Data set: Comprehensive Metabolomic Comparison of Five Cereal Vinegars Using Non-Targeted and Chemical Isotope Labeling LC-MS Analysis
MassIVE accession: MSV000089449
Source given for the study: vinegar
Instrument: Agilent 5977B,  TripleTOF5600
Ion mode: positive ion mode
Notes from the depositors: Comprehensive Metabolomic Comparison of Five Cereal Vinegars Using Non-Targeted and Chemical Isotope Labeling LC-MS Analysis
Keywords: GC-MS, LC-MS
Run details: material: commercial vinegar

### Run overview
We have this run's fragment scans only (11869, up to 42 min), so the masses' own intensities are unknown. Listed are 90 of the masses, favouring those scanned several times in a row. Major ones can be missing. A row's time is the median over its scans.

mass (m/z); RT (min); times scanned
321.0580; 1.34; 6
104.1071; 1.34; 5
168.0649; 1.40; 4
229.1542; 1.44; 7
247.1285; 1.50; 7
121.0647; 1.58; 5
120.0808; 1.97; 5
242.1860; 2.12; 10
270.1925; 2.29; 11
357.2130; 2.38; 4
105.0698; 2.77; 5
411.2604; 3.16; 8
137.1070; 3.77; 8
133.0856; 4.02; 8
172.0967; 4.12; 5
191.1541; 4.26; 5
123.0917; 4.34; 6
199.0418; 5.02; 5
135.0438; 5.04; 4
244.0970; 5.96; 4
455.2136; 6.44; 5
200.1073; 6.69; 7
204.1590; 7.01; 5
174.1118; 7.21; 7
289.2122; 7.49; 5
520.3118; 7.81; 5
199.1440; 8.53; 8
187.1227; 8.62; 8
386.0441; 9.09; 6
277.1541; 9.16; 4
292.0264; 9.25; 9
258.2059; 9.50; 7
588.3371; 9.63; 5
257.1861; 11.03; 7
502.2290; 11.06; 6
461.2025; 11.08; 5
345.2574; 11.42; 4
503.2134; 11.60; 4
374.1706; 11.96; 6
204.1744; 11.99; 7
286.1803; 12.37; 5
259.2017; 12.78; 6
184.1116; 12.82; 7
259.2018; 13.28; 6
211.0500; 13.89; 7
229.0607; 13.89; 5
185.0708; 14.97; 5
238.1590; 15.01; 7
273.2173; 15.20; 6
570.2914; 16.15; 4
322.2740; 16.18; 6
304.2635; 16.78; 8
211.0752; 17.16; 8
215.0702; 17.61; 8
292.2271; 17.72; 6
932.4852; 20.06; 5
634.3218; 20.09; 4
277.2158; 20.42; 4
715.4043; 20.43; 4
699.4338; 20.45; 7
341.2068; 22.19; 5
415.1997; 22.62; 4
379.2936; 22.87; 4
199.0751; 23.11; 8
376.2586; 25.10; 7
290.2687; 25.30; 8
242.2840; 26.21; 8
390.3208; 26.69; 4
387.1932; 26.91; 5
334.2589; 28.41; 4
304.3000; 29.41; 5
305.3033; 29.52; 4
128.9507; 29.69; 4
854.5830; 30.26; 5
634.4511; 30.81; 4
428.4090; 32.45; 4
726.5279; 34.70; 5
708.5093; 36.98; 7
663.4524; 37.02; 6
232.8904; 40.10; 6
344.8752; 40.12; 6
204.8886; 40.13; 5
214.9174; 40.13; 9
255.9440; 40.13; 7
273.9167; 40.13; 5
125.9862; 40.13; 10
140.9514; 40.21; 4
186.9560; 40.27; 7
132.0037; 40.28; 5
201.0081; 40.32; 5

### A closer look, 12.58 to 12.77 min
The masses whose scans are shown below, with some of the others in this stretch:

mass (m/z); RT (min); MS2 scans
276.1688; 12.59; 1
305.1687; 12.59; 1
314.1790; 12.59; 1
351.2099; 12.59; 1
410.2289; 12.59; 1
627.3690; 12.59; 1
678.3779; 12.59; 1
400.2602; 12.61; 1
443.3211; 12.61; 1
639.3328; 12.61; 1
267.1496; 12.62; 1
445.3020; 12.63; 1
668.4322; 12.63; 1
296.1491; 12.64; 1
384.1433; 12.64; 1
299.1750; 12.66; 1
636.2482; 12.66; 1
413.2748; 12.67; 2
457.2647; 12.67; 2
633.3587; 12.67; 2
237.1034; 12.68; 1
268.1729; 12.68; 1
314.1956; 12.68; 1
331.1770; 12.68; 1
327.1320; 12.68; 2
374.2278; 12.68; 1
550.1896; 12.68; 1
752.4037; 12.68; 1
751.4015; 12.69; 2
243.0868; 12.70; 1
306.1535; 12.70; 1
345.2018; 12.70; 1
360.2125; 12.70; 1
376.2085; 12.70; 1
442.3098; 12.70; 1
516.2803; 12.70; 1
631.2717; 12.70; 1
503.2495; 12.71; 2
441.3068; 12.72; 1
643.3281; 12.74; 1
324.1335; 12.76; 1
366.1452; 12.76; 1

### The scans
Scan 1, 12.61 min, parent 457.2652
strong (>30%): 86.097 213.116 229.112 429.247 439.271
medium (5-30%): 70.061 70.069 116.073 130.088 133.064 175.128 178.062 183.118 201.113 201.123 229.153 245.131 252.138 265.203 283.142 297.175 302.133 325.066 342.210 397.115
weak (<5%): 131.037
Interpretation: Tentative composition C21H37N4O7+. Estimated probability 0.54.
Fragment ions:
86.097 C5H12N+
178.062 C8H8N3O2+
183.118 C14H15+
201.123 C9H17N2O3+
229.153 C11H21N2O3+
245.131 C19H17+
302.133 C12H20N3O6+ (C9H17NO lost)

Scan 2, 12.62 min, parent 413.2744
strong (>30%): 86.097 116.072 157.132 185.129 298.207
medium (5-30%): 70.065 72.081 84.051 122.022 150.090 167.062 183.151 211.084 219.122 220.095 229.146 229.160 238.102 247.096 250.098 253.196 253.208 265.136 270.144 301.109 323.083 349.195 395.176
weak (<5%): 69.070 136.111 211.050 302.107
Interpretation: By mass alone: 116.072 C5H10NO2+, 86.097 C5H12N+, 72.081 C4H10N+, 70.065 C4H8N+. Often a marker: 86.097 (leucine or isoleucine immonium), 70.065 (proline immonium); isomers are possible.

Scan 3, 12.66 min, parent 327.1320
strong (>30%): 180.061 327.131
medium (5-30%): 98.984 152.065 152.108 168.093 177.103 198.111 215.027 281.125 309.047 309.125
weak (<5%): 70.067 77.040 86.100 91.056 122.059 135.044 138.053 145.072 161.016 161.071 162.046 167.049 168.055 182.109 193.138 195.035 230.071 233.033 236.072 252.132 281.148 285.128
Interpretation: Tentative composition C16H20N2NaO4+. This ion alone may not settle the call.

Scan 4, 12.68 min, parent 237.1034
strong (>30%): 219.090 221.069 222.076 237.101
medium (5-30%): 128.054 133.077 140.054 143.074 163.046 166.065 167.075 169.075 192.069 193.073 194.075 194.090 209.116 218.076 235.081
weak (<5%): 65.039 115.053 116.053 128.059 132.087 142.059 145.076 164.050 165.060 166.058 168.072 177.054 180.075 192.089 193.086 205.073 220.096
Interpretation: Tentative composition C15H13N2O+. This spectrum alone may not be enough to confirm it.

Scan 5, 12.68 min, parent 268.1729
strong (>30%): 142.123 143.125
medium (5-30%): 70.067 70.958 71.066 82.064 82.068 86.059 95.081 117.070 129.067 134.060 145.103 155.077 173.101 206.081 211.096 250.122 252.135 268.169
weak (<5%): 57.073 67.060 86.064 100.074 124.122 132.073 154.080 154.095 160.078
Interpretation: Ion formula C14H23N2O3+; adduct and structure open. The selected precursor is its M+1 isotope peak.

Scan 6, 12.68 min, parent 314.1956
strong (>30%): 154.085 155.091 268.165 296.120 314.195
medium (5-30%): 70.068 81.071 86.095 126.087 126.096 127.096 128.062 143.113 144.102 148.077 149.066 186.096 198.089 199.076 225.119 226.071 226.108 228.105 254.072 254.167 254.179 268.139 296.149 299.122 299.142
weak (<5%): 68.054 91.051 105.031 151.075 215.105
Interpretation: Tentative composition C16H28NO5+. This spectrum alone may not be enough to confirm it.

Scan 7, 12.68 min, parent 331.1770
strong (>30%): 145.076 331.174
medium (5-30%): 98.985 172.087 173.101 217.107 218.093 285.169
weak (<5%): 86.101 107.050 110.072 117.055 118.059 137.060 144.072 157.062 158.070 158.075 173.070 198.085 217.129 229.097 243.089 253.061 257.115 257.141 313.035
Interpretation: By mass alone: 145.076 C9H9N2+, 117.055 C5H9O3+, 107.050 C7H7O+.

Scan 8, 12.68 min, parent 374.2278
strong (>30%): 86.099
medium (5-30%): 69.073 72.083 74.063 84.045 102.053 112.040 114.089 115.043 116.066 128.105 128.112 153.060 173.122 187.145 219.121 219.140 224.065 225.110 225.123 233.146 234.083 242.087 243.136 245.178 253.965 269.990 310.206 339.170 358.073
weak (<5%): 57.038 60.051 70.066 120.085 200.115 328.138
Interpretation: Tentative composition C17H32N3O6+. This ion alone may not settle the call. Some main peaks are unassigned, so the spectrum may be mixed.

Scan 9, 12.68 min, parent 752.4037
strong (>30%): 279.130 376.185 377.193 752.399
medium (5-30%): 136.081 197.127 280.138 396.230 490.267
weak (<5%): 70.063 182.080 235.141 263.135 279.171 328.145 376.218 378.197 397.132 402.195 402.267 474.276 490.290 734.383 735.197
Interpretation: C39H55N6O9+; most likely C39H54N6O9 as [M+H]+. No structure assigned. Estimated probability 0.84. Likely class: Polypeptides. The selected precursor is its M+1 isotope peak.

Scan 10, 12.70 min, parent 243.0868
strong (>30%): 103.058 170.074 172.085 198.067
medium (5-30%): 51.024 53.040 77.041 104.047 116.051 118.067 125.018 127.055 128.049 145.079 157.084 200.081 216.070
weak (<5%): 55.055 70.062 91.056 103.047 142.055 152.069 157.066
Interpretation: Precursor loses HNCO to 200.081.

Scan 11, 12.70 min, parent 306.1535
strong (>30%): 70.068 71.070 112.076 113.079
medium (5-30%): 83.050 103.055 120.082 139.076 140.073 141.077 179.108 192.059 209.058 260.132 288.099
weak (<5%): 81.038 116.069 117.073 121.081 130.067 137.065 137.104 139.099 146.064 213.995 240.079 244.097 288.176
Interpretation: By mass alone: 120.082 C8H10N+, 103.055 C8H7+, 83.050 C5H7O+.

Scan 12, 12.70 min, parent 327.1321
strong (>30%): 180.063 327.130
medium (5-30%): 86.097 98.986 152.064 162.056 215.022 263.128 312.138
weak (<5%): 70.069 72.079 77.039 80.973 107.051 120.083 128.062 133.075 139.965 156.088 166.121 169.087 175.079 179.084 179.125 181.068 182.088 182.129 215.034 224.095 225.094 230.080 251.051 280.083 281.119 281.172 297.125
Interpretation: C16H20N2NaO4+; most likely C16H20N2O4 as [M+Na]+. No structure assigned. This ion alone may not settle the call. Estimated probability 0.75.
Fragment ions:
86.097 C5H12N+
162.056 C9H8NO2+ (C7H12NNaO2 lost)
180.063 C7H11NNaO3+ (C9H9NO lost)
263.128 C15H19O4+ (CHN2Na lost)
327.130 precursor

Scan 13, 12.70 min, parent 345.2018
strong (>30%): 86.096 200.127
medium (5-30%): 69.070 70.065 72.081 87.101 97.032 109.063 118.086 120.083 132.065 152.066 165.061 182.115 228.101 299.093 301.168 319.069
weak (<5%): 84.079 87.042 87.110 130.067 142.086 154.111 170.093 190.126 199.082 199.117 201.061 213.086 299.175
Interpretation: By mass alone: 132.065 C5H10NO3+, 118.086 C5H12NO2+, 86.096 C5H12N+, 72.081 C4H10N+, 70.065 C4H8N+, 69.070 C5H9+. Often a marker: 86.096 (leucine or isoleucine immonium); isomers are possible.

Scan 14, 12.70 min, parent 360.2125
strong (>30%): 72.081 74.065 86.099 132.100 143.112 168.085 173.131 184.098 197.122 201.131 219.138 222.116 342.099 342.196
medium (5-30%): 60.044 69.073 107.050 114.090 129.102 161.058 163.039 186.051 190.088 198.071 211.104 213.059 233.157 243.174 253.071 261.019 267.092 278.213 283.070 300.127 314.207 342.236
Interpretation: Tentative composition C16H30N3O6+.

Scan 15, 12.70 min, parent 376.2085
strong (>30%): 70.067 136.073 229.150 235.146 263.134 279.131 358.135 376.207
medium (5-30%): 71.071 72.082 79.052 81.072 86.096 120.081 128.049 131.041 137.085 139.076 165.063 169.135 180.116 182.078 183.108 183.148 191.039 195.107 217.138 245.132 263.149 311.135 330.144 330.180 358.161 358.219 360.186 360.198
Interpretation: By mass alone: 120.081 C8H10N+, 86.096 C5H12N+. Often a marker: 86.096 (leucine or isoleucine immonium); isomers are possible.

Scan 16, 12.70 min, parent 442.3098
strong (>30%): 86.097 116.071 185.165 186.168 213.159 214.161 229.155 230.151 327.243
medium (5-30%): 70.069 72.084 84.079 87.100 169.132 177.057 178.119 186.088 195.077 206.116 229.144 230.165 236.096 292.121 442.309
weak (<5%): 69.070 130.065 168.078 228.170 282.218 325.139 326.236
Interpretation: C22H41N4O5+; most likely C22H40N4O5 as [M+H]+. No structure assigned. The selected precursor is its M+1 isotope peak. Estimated probability 0.89.

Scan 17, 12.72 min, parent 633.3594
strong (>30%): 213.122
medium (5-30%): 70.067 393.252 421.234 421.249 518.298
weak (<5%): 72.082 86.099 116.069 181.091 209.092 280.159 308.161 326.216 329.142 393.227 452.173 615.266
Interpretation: C31H49N6O8+; most likely C31H48N6O8 as [M+H]+. No structure assigned. Estimated probability 0.96. Likely class: Polypeptides.
Candidates for C31H48N6O8 [M+H]+, with the chance of each:
CCC(C)C(NC(=O)C(NC(=O)C1CCCN1C(=O)C1CCC(=O)N1)C(C)C)C(=O)N1CCCC1C(=O)N1CCCC1C(=O)O (in silico): 15%
CC(C)CC(NC(=O)C(NC(=O)C1CCCN1C(=O)C1CCC(=O)N1)C(C)C)C(=O)N1CCCC1C(=O)N1CCCC1C(=O)O (in silico): 4%
something else: 81%
Fragment ions:
72.082 C4H10N+
421.234 C22H33N2O6+
421.249 C26H33N2O3+
518.298 C26H40N5O6+ (C5H9NO2 lost)

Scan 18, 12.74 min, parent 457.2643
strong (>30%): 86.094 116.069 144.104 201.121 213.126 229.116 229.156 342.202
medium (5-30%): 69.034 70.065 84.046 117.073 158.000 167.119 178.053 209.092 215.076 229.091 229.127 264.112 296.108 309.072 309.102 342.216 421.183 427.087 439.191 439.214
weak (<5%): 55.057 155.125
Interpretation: Tentative composition C21H37N4O7+. Estimated probability 0.54.
Fragment ions:
69.034 C4H5O+
70.065 C4H8N+
84.046 C4H6NO+
167.119 C9H15N2O+
209.092 C10H13N2O3+
215.076 C7H11N4O4+
229.116 C5H17N4O6+
229.156 C11H21N2O3+
342.202 C16H28N3O5+ (C5H9NO2 lost)

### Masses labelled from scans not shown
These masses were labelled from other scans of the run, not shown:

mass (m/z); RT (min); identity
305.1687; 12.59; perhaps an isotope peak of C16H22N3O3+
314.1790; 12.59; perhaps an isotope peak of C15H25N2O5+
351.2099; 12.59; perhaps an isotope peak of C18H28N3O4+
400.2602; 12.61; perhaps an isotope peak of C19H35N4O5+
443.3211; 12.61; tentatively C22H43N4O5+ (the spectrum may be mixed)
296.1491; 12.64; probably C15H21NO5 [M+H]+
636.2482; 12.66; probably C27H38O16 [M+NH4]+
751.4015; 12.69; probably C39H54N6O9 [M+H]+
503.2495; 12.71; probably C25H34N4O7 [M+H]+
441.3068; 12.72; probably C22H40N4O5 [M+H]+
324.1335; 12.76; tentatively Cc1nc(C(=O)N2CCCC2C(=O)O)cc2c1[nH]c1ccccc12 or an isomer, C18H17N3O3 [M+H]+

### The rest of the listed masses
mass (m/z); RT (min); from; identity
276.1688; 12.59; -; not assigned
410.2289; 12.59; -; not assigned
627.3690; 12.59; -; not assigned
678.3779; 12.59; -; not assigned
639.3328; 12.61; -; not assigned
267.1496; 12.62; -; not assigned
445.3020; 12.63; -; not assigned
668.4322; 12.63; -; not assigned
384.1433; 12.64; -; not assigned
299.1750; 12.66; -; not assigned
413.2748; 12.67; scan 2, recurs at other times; not assigned (perhaps background, or a peak's tail)
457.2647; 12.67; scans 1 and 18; tentatively C21H37N4O7+
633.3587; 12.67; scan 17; probably C31H48N6O8 [M+H]+
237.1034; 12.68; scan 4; tentatively C15H13N2O+
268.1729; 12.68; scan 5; perhaps an isotope peak of C14H23N2O3+
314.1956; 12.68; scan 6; tentatively C16H28NO5+
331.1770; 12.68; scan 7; not assigned
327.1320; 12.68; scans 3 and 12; probably C16H20N2O4 [M+Na]+
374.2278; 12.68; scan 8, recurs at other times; tentatively C17H32N3O6+ (the spectrum may be mixed) (perhaps background, or a peak's tail)
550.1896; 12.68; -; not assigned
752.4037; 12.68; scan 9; perhaps an isotope peak of C39H55N6O9+
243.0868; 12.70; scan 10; not assigned
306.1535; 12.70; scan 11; not assigned
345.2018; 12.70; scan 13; not assigned
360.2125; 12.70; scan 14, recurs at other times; tentatively C16H30N3O6+ (perhaps background, or a peak's tail)
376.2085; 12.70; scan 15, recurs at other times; not assigned (perhaps background, or a peak's tail)
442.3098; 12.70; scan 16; perhaps an isotope peak of C22H41N4O5+
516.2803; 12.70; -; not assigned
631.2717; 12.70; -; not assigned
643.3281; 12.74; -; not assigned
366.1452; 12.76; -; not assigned